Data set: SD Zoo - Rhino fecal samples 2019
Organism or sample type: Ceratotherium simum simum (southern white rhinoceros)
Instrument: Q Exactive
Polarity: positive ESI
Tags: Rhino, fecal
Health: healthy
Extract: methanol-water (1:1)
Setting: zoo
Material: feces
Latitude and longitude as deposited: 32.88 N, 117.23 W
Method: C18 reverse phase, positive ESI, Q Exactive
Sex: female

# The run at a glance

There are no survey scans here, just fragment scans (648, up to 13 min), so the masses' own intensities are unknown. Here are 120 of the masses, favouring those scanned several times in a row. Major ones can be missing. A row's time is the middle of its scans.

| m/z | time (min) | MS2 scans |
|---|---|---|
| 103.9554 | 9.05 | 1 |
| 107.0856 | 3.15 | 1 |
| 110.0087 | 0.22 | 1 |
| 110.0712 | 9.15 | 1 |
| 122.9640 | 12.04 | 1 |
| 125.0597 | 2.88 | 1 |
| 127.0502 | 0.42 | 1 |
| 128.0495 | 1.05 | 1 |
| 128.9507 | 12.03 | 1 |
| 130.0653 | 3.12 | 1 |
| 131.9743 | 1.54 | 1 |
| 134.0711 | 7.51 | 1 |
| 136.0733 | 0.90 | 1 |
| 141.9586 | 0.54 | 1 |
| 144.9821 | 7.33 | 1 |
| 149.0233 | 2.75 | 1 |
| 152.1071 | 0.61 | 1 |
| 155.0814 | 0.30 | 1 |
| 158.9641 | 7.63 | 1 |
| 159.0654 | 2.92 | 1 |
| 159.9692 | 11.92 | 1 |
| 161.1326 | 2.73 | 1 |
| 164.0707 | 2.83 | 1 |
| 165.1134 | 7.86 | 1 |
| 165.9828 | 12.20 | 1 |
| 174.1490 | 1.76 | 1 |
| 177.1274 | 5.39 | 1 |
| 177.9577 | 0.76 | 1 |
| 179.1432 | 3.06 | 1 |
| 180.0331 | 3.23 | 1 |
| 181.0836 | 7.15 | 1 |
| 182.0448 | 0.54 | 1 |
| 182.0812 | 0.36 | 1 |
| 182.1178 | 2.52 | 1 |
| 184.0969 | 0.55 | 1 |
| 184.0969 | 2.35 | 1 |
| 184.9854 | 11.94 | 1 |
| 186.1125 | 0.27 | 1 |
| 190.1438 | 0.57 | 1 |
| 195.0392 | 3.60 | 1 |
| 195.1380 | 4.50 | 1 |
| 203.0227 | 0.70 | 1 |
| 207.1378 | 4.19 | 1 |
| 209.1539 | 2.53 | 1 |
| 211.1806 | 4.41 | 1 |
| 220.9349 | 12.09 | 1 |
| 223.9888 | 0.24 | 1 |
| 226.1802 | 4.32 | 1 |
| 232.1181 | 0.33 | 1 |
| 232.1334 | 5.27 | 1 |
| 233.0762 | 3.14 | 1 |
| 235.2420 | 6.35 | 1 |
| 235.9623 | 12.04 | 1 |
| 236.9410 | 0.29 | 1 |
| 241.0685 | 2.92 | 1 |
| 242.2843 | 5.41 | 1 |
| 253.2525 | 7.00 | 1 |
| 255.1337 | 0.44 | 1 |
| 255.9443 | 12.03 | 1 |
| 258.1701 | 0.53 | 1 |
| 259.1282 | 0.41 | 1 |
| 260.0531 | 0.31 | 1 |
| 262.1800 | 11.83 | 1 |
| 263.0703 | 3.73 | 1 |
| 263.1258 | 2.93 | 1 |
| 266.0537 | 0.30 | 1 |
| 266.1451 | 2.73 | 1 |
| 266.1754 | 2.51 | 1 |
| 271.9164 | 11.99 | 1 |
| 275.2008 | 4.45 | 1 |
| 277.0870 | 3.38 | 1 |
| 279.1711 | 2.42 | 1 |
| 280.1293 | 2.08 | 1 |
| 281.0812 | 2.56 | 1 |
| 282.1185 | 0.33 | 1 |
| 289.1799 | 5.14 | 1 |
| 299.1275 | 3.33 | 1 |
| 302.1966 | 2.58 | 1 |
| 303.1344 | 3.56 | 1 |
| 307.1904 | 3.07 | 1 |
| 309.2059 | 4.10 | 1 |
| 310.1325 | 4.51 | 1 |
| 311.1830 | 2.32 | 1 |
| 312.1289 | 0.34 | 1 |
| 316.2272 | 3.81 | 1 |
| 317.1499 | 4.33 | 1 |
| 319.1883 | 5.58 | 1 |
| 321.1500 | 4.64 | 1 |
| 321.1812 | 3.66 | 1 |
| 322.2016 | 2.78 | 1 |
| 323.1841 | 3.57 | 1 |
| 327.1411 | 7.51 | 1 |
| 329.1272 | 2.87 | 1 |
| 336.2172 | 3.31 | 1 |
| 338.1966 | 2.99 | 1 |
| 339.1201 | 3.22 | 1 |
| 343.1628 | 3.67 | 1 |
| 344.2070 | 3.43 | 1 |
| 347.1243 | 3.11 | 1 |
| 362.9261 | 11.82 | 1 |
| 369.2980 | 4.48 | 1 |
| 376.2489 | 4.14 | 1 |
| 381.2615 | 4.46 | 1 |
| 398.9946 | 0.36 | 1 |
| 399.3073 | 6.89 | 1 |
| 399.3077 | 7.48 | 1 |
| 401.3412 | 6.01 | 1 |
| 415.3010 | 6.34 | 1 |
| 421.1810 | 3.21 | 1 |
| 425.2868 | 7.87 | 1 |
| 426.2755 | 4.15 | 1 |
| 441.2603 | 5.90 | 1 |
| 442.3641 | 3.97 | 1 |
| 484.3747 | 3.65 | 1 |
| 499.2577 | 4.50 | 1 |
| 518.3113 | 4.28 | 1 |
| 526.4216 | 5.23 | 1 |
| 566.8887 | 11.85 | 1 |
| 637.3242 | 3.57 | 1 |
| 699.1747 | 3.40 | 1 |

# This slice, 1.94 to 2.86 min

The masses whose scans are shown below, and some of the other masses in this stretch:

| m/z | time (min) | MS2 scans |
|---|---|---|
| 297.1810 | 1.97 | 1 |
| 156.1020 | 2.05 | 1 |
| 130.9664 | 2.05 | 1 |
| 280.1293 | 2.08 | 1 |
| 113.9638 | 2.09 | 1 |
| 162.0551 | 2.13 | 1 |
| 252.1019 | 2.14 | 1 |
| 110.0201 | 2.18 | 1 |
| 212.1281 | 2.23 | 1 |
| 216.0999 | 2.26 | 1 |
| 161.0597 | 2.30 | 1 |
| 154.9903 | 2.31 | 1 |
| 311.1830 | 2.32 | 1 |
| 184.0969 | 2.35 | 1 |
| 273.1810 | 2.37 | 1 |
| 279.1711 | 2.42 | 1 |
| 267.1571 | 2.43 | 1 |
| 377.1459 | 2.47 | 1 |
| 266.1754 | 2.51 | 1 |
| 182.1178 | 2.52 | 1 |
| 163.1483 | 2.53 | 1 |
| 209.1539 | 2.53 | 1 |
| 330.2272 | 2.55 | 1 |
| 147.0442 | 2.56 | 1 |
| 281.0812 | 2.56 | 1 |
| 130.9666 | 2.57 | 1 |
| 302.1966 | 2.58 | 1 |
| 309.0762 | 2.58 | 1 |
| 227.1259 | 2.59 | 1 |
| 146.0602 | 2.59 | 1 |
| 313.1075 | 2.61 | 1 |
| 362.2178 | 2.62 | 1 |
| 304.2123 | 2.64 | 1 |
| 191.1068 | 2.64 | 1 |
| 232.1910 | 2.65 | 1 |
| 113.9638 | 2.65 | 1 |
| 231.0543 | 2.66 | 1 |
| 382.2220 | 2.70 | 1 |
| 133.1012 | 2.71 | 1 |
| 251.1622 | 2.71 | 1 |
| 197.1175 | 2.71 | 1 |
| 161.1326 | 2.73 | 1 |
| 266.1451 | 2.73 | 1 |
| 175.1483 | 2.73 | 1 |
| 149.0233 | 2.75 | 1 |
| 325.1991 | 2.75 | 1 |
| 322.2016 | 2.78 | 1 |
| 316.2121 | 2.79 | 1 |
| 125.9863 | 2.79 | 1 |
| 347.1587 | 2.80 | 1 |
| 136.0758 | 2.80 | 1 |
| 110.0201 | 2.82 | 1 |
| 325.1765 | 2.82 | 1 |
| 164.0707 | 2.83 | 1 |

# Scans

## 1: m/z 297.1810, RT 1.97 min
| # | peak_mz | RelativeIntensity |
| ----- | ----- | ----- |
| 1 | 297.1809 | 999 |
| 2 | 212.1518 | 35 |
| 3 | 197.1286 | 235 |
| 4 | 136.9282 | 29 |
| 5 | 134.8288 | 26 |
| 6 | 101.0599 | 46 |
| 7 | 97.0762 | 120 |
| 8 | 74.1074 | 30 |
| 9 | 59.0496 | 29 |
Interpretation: Ion C15H25N2O4+, likely [M+H]+ of C15H24N2O4; structure open. A better scan would help confirm this.
Fragment ions:
- 59.0496 C3H7O+
- 97.0762 C5H9N2+
- 101.0599 C5H9O2+
- 197.1286 C10H17N2O2+
- 297.1809 C15H25N2O4+ precursor

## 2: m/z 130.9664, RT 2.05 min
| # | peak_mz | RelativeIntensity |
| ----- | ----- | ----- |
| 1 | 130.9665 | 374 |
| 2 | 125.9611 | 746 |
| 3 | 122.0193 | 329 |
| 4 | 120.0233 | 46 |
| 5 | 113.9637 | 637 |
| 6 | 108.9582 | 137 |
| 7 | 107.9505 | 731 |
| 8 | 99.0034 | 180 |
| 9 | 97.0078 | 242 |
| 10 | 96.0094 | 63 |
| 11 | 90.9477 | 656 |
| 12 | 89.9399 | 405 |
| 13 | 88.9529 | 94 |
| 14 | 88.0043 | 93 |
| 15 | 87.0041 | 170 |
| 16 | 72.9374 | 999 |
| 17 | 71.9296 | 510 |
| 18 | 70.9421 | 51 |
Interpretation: Likely inorganic or metal-containing ion.

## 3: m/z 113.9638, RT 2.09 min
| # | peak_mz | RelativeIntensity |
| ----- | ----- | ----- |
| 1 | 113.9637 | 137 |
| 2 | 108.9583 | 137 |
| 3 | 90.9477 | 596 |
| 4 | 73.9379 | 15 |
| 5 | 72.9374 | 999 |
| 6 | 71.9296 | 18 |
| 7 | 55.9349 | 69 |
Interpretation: Reads as iron adduct ion (FeC2H4NO+).

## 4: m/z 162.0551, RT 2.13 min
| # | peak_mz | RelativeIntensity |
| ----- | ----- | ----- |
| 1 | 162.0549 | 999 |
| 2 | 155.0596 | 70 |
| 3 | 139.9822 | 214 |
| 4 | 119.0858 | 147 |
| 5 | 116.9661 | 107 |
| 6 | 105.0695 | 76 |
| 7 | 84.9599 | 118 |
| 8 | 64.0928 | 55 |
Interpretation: Composition C9H8NO2+; not identified further. A better scan would help confirm this.

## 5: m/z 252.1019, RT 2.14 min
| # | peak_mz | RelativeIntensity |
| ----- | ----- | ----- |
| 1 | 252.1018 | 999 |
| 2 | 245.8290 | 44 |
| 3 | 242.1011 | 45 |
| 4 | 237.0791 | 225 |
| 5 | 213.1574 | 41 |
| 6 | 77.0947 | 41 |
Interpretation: Ion formula probably C16H14NO2+.
Fragment ions:
- 237.0791 C15H11NO2+•
- 252.1018 C16H14NO2+ precursor
Ranked candidates for C16H13NO2 [M+H]+:
- 3-methoxy-2-phenylquinolin-8-ol, COc1cc2cccc(O)c2nc1-c1ccccc1 (0.06)
- 4-Hydroxy-8-methoxy-2-phenylquinoline, COc1cccc2c(=O)cc(-c3ccccc3)[nH]c12 (0.04)
- other (0.90)

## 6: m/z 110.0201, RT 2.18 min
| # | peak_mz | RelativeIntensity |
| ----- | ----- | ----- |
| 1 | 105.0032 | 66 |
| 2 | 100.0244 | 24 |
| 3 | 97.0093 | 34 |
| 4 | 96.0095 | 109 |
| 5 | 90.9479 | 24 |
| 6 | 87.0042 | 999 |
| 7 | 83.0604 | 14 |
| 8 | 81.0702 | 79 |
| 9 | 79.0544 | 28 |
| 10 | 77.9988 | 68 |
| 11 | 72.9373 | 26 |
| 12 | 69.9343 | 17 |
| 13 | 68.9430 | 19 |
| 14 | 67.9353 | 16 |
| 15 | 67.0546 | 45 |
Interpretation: Likely inorganic or metal-containing ion. A better scan would help confirm this.

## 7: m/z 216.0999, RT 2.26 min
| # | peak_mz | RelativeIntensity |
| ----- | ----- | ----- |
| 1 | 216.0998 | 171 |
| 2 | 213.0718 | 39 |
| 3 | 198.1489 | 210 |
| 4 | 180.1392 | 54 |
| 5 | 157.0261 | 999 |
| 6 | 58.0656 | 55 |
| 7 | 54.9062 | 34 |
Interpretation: Ion formula probably C11H15NNaO2+.
Fragment ions:
- 58.0656 C3H8N+
- 157.0261 C8H6NaO2+ (C3H9N lost)
- 216.0998 C11H15NNaO2+ precursor

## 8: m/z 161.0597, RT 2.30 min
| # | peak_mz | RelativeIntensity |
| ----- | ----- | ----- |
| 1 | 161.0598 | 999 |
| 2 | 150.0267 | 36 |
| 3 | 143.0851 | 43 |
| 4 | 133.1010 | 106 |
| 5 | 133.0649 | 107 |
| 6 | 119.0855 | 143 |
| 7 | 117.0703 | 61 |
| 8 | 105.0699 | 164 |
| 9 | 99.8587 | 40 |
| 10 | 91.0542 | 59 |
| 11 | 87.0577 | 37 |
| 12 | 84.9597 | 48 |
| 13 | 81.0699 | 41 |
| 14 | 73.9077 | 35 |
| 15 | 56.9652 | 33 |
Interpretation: Composition C10H9O2+; not identified further.

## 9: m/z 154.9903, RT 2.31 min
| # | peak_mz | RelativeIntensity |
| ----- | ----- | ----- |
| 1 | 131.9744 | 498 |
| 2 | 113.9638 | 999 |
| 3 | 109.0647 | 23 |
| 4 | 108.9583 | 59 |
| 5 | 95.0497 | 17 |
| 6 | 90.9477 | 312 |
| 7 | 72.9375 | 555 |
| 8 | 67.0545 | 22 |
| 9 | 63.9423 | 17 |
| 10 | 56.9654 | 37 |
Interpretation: Likely inorganic or metal-containing ion.

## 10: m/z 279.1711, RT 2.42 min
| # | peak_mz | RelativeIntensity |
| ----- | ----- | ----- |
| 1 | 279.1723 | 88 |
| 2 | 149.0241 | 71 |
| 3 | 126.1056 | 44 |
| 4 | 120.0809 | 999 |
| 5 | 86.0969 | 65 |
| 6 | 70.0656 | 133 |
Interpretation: Ion C15H23N2O3+, likely [M+H]+ of C15H22N2O3; structure open. Likely class: Carboxylic acids and derivatives.
Fragment ions:
- 70.0656 C4H8N+
- 86.0969 C5H12N+
- 120.0809 C8H10N+
- 149.0241 C8H5O3+
- 279.1723 C15H23N2O3+ precursor

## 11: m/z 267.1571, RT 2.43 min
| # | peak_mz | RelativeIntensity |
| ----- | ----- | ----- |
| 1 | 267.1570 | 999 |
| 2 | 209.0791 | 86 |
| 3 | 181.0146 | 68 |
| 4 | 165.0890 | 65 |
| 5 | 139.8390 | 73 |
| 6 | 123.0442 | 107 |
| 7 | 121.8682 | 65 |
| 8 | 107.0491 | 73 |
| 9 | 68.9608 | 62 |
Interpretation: Ion C13H24NaO4+, likely [M+Na]+ of C13H24O4; structure open.
Fragment ions:
- 107.0491 C7H7O+
- 123.0442 C7H7O2+
- 165.0890 C8H14NaO2+
- 209.0791 C9H14NaO4+ (C4H10 lost)
- 267.1570 C13H24NaO4+ precursor
Ranked candidates for C13H24O4 [M+Na]+:
- Brassylic acid, O=C(O)CCCCCCCCCCCC(=O)O (0.21)
- other (0.79)

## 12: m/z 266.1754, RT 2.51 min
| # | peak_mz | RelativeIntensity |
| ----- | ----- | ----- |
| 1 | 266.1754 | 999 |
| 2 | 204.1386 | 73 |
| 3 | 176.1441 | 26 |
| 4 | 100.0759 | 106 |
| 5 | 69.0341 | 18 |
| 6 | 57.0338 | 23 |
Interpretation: Ion C15H24NO3+, likely [M+H]+ of C15H23NO3; structure open.
Fragment ions:
- 57.0338 C3H5O+
- 69.0341 C4H5O+
- 100.0759 C5H10NO+
- 176.1441 C12H18N+ (C3H6O3 lost)
- 204.1386 C13H18NO+ (C2H6O2 lost)
- 266.1754 C15H24NO3+ precursor
Ranked candidates for C15H23NO3 [M+H]+:
- 1-(2,5-dimethylphenoxy)-3-morpholin-4-ylpropan-2-ol, Cc1ccc(C)c(OCC(O)CN2CCOCC2)c1 (0.07)
- N-[2-[4-(2-methoxyethyl)-2-methylphenoxy]ethyl]propanamide, CCC(=O)NCCOc1ccc(CCOC)cc1C (0.05)
- other (0.88)

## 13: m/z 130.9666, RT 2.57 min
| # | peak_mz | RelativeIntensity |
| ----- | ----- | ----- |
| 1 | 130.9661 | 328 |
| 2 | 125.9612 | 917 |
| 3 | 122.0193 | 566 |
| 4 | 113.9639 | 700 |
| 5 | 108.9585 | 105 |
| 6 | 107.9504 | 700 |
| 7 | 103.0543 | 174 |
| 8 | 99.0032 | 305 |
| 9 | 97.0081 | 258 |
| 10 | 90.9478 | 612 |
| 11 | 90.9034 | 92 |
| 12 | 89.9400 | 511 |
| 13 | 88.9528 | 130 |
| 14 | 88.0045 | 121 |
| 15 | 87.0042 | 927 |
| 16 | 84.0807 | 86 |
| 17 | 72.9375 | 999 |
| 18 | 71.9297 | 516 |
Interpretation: Reads as iron adduct ion (FeC2H5NO2+).

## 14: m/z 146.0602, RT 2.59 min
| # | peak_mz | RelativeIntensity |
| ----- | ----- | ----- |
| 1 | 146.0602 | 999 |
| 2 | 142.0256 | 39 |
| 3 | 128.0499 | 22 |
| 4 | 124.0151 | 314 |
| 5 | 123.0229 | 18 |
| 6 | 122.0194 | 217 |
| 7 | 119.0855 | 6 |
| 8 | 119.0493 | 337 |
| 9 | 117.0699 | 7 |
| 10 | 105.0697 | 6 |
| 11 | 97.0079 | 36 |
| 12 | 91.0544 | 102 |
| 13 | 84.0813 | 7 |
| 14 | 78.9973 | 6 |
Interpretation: Composition C9H8NO+; not identified further.

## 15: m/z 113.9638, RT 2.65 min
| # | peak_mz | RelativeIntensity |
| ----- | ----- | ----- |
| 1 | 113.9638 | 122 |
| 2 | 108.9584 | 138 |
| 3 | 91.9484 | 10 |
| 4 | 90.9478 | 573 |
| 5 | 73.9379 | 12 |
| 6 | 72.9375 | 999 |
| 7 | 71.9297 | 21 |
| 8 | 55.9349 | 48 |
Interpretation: Reads as iron adduct ion (FeC2H4NO+).

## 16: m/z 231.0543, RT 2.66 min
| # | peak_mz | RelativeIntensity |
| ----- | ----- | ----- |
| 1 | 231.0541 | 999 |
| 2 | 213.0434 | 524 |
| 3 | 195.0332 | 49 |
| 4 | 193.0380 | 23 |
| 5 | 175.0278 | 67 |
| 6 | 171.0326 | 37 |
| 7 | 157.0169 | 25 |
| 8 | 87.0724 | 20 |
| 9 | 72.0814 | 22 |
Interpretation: Likely metal adduct ion.

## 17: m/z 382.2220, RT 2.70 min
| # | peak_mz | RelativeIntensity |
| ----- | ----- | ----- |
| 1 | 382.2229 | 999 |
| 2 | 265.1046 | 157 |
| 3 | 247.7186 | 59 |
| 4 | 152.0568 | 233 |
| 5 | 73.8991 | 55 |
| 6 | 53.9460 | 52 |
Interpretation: Ion formula probably C20H32NO6+. A better scan would help confirm this.

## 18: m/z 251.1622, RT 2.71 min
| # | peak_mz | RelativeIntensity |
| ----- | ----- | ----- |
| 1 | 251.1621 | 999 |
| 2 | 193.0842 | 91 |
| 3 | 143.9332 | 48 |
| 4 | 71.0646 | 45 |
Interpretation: Ion formula probably C13H24NaO3+.

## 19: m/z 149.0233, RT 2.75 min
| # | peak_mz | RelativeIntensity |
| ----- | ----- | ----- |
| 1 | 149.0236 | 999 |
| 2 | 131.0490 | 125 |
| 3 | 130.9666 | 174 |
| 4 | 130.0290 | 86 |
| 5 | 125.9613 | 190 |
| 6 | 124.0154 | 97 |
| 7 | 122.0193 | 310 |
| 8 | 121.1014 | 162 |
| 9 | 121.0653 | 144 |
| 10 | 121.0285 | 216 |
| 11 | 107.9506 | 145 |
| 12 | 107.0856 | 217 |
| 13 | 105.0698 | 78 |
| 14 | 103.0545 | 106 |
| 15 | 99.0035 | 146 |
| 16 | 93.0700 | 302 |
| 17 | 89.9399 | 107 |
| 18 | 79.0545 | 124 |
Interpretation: Ion formula probably C8H5O3+. Possibly formed in the source.

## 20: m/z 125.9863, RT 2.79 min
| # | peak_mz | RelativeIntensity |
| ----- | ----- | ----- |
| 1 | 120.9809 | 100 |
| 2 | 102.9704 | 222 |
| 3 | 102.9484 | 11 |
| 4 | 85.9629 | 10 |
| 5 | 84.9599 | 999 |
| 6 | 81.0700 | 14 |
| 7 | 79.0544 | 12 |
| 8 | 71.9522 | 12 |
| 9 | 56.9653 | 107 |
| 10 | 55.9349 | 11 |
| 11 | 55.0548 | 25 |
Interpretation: Reads as calcium adduct ion (CaC3H4NO2+).

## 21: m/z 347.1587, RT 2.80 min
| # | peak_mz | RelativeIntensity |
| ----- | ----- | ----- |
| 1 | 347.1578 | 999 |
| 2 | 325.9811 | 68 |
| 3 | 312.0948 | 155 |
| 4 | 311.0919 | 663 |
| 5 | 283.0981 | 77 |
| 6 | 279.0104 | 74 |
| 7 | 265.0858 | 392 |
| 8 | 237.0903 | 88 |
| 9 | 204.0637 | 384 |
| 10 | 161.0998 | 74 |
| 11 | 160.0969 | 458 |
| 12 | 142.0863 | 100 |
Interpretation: Low-mass fragments fit 160.0969 C7H14NO3+, 142.0863 C7H12NO2+. No formula scored well. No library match.

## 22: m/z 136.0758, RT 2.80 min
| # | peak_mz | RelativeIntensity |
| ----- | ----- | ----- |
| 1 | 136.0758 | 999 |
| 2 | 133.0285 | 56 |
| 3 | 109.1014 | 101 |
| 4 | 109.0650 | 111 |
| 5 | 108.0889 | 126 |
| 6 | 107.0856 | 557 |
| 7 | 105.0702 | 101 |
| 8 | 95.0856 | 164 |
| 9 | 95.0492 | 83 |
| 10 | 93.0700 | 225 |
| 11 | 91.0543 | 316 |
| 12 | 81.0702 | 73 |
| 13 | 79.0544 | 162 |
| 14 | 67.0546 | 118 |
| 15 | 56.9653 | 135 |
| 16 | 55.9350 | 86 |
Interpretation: Composition C8H10NO+; not identified further.

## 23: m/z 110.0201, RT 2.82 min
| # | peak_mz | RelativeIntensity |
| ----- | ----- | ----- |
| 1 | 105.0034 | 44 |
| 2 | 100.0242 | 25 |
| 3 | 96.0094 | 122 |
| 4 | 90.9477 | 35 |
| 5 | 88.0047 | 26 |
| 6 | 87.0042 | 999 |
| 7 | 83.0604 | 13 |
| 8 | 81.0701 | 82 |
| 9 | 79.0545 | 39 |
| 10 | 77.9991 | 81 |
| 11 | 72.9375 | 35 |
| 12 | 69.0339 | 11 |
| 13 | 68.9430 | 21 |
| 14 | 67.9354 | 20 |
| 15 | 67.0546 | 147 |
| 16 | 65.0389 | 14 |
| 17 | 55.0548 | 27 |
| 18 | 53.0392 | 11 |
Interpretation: Likely inorganic or metal-containing ion. A better scan would help confirm this.

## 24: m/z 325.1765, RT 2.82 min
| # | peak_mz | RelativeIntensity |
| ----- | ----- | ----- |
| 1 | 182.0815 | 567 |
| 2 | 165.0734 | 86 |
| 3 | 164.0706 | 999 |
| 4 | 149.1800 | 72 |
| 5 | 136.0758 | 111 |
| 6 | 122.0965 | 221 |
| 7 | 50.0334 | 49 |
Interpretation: Ion formula probably C16H25N2O5+. A better scan would help confirm this.
Fragment ions:
- 122.0965 C8H12N+
- 136.0758 C8H10NO+
- 164.0706 C9H10NO2+
- 182.0815 C9H12NO3+

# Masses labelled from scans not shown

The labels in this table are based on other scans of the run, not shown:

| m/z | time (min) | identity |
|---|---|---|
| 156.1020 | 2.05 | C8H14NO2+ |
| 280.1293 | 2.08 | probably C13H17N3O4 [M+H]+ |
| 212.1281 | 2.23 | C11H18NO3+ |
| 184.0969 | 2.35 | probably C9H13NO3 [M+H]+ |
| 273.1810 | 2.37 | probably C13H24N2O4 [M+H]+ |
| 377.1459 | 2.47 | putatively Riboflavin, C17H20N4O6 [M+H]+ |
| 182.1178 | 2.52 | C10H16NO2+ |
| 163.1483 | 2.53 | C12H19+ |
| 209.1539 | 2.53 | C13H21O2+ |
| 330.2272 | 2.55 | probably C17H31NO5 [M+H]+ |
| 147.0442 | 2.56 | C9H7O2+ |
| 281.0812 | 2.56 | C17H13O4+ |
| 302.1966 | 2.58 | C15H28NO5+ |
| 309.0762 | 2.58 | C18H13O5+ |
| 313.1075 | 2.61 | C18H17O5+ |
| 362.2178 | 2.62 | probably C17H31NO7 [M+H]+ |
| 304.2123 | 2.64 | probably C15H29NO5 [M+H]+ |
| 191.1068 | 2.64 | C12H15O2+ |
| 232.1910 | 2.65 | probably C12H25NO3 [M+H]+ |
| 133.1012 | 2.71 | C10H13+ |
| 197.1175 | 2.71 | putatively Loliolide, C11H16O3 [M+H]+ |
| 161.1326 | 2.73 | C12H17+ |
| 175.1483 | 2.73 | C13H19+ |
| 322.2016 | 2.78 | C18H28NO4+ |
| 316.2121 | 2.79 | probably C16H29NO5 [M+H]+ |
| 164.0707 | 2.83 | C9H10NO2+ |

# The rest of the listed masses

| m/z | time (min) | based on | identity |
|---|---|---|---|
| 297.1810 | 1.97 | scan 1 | probably C15H24N2O4 [M+H]+ |
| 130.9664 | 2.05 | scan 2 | probably an inorganic or metal-containing ion |
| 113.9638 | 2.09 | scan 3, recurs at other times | probably an iron adduct ion (perhaps background, or a peak's tail) |
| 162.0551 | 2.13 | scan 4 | probably C9H8NO2+ |
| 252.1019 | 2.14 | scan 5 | tentatively C16H14NO2+ |
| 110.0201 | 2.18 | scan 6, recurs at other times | probably an inorganic or metal-containing ion (perhaps background, or a peak's tail) |
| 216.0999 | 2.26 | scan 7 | tentatively C11H15NNaO2+ |
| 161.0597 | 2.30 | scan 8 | probably C10H9O2+ |
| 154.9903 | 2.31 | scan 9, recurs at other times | probably an inorganic or metal-containing ion (perhaps background, or a peak's tail) |
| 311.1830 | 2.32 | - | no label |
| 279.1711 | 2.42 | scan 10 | probably C15H22N2O3 [M+H]+ |
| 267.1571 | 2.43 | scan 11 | probably C13H24O4 [M+Na]+ |
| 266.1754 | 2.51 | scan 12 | probably C15H23NO3 [M+H]+ |
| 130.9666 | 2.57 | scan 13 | probably an iron adduct ion |
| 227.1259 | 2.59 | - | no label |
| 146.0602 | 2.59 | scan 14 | probably C9H8NO+ |
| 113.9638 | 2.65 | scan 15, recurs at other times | probably an iron adduct ion (perhaps background, or a peak's tail) |
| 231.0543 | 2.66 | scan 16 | probably a metal adduct ion |
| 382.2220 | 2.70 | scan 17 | tentatively C20H32NO6+ |
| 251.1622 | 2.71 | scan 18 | tentatively C13H24NaO3+ |
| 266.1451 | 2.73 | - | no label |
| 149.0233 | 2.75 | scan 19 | tentatively C8H5O3+ |
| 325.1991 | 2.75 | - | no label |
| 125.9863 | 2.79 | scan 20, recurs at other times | probably a calcium adduct ion (perhaps background, or a peak's tail) |
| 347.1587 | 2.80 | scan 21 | no label |
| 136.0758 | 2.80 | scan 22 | probably C8H10NO+ |
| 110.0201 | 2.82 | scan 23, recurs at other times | probably an inorganic or metal-containing ion (perhaps background, or a peak's tail) |
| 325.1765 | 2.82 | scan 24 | tentatively C16H25N2O5+ |